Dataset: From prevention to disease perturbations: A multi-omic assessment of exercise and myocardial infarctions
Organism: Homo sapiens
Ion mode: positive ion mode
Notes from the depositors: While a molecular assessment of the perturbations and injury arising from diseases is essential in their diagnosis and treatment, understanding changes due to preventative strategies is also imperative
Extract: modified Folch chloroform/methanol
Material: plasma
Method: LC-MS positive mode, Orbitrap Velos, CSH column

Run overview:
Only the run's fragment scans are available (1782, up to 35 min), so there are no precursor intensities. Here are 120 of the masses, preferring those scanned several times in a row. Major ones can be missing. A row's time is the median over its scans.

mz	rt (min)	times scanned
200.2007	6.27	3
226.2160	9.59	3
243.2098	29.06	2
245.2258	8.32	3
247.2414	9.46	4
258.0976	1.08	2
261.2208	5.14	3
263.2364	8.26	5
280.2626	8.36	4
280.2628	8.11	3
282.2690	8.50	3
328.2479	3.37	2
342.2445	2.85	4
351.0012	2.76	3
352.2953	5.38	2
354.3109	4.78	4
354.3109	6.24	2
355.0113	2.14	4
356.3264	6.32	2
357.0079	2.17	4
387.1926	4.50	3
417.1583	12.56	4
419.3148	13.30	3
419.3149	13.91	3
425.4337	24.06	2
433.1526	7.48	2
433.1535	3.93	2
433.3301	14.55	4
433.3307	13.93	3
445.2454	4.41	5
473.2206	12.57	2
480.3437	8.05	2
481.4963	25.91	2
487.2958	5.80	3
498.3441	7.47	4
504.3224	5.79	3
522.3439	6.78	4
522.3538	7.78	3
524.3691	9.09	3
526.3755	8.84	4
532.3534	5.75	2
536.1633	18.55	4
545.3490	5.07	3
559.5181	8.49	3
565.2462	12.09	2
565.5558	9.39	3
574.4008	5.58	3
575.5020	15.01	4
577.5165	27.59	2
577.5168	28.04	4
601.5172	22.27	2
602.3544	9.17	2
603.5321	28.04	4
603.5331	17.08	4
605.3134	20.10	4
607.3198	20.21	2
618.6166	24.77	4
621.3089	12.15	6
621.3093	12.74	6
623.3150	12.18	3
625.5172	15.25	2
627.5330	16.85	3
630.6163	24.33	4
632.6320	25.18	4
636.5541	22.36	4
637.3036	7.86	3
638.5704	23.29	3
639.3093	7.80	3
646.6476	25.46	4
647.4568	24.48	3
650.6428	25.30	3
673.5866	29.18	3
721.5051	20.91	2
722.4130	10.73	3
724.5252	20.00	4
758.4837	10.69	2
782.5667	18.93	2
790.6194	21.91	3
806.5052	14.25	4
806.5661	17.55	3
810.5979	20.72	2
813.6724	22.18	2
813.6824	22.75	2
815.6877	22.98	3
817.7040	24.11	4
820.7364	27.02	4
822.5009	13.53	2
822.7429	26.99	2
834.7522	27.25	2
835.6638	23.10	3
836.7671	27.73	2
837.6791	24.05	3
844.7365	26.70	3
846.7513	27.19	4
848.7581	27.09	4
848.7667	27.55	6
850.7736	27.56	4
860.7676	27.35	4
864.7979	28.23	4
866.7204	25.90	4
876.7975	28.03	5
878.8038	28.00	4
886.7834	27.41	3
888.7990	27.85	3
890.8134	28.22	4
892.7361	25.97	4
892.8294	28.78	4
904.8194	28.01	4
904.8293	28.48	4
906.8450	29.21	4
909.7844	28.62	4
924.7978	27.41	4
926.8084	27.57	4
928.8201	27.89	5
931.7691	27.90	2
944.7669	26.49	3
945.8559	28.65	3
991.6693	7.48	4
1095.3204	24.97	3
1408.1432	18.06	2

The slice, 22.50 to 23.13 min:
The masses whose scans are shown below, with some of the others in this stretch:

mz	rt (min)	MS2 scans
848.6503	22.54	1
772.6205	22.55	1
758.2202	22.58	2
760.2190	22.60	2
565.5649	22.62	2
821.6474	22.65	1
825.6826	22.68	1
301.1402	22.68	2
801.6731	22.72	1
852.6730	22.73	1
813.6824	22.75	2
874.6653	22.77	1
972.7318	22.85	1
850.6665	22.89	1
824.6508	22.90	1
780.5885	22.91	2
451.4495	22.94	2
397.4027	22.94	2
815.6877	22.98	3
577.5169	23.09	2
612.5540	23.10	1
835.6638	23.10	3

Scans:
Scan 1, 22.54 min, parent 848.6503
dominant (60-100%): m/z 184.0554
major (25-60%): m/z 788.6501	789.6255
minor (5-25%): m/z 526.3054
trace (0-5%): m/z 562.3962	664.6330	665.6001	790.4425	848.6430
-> Ion formula probably C50H91NO7P+. This scan alone may not settle the call. Some main peaks are unassigned, so the spectrum may be mixed.

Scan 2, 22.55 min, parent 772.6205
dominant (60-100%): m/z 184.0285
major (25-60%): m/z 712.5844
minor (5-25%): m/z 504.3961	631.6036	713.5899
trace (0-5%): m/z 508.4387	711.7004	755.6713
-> Ion formula C44H87NO7P+; adduct and structure open. This scan alone may not settle the call.
Peaks:
  m/z 184.0285 C8H9O3P+•
  m/z 631.6036 C42H79O3+

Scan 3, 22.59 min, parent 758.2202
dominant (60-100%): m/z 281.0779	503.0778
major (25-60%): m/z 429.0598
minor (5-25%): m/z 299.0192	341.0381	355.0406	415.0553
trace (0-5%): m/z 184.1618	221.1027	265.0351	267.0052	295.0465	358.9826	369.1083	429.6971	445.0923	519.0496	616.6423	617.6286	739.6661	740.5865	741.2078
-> Likely siloxane background ion. This scan alone may not settle the call.

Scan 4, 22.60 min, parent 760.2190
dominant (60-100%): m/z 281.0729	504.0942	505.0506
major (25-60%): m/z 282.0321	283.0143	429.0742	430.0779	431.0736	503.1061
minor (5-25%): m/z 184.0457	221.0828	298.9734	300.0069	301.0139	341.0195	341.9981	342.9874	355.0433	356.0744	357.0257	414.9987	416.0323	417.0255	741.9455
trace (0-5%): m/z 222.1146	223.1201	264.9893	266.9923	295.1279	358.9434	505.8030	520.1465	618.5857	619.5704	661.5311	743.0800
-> Likely siloxane background ion. This scan alone may not settle the call.

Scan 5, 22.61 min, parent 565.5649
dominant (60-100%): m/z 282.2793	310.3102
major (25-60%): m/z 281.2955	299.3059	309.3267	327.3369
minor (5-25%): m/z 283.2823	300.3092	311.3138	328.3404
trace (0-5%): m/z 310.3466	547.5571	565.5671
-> Likely N-[2-(hexadecanoylamino)ethyl]octadecanamide, CCCCCCCCCCCCCCCCCC(=O)NCCNC(=O)CCCCCCCCCCCCCCC or a close isomer (C36H72N2O2, [M+H]+).
Peaks:
  m/z 281.2955 C18H37N2+
  m/z 282.2793 C18H36NO+
  m/z 299.3059 C18H39N2O+
  m/z 309.3267 C20H41N2+
  m/z 310.3102 C20H40NO+
  m/z 327.3369 C20H43N2O+
  m/z 565.5671 C36H73N2O2+ (precursor)

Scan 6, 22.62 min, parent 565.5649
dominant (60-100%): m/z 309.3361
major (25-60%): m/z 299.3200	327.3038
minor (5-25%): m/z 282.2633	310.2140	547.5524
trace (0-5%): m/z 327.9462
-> Ion formula C36H73N2O2+; adduct and structure open. This scan alone may not settle the call.

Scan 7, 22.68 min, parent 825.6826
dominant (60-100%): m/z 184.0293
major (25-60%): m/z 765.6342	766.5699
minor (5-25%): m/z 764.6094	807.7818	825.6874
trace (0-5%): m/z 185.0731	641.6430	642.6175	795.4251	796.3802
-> Ion formula C48H94N2O6P+; adduct and structure open. This scan alone may not settle the call.

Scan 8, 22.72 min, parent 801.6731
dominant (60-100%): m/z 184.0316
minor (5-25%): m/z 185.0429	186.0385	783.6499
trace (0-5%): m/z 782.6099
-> Likely the lipid SM 41:2;O2 (C46H91N2O6P, [M+H]+). What was isolated is the M+2 isotope of that ion.

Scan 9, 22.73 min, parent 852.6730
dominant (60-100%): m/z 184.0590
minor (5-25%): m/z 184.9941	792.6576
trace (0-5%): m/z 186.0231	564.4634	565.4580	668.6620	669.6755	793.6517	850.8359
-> Ion formula probably C50H93NO7P+. What was isolated is the M+2 isotope of that ion.

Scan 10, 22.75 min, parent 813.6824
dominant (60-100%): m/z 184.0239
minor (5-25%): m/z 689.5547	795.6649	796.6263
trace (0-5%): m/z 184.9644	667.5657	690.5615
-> Ion formula C47H94N2O6P+; adduct and structure open. This scan alone may not settle the call.

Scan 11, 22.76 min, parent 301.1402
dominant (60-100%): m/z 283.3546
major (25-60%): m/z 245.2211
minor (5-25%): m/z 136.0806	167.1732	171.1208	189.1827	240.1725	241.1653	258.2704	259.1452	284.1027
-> Ion formula probably C16H22NaO4+. This scan alone may not settle the call.

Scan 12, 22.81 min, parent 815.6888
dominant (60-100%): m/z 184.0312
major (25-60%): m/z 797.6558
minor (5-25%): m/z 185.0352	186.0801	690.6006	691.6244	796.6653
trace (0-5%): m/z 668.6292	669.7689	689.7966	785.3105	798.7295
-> Tentatively the lipid SM 42:2;O2 (C47H93N2O6P, [M+H]+). What was isolated is the M+2 isotope of that ion.

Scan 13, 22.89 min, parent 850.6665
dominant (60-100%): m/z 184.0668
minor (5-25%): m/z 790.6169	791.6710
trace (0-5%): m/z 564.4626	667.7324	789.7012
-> Ion formula probably C50H93NO7P+. Some main peaks are unassigned, so the spectrum may be mixed.

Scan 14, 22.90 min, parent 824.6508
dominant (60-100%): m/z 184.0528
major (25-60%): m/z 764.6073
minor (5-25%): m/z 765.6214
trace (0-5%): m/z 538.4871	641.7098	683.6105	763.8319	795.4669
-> Ion formula probably C48H91NO7P+.
Peaks:
  m/z 764.6073 C46H85O6P+•

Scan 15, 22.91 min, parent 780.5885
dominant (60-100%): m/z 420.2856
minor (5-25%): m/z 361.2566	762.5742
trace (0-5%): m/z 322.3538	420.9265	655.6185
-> Tentatively the lipid PE 40:3 (C45H84NO8P, [M+H-H2O]+). This scan alone may not settle the call.
Peaks:
  m/z 420.2856 C21H43NO5P+

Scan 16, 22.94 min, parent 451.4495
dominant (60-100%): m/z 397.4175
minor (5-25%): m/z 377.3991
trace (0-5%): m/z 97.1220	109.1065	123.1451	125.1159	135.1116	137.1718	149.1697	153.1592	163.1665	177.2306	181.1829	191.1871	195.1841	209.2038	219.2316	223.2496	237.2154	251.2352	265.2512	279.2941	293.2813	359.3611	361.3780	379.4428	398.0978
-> Ion formula probably C30H59O2+. Another ion of the same compound would help confirm this.

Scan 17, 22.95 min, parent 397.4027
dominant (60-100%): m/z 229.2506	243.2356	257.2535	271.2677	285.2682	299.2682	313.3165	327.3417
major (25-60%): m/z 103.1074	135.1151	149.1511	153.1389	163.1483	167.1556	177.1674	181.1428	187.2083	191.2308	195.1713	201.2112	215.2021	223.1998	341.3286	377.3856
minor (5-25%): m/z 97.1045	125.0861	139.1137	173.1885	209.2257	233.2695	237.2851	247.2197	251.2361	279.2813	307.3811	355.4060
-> Ion formula probably C26H53O2+. This scan alone may not settle the call. Some main peaks are unassigned, so the spectrum may be mixed.

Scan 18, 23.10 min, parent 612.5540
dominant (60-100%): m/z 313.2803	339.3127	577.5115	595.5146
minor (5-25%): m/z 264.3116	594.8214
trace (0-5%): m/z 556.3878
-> Ion formula probably C37H74NO5+.

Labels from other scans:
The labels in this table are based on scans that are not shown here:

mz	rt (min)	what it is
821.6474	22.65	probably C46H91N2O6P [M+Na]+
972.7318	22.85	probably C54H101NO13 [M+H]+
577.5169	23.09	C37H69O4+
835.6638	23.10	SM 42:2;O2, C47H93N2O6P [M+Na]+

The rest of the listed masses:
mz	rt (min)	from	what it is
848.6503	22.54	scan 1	tentatively C50H91NO7P+ (the spectrum may be mixed)
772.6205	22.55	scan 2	probably C44H87NO7P+
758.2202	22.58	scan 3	probably a siloxane background ion
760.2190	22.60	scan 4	probably a siloxane background ion
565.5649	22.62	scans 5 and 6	likely N-[2-(hexadecanoylamino)ethyl]octadecanamide or an isomer, C36H72N2O2 [M+H]+, usually a lab contaminant
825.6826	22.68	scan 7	probably C48H94N2O6P+
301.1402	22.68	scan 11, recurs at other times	tentatively C16H22NaO4+ (perhaps background, or a peak's tail)
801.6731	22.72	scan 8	perhaps an isotope peak of C46H92N2O6P+
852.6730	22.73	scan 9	perhaps an isotope peak of C50H93NO7P+
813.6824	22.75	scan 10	probably C47H94N2O6P+
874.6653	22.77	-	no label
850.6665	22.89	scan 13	tentatively C50H93NO7P+ (the spectrum may be mixed)
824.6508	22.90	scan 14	tentatively C48H91NO7P+
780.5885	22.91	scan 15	tentatively PE 40:3, C45H84NO8P [M+H-H2O]+
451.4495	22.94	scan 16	tentatively C30H59O2+
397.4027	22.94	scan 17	tentatively C26H53O2+ (the spectrum may be mixed)
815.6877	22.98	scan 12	perhaps an isotope peak of C47H94N2O6P+
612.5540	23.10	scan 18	tentatively C37H74NO5+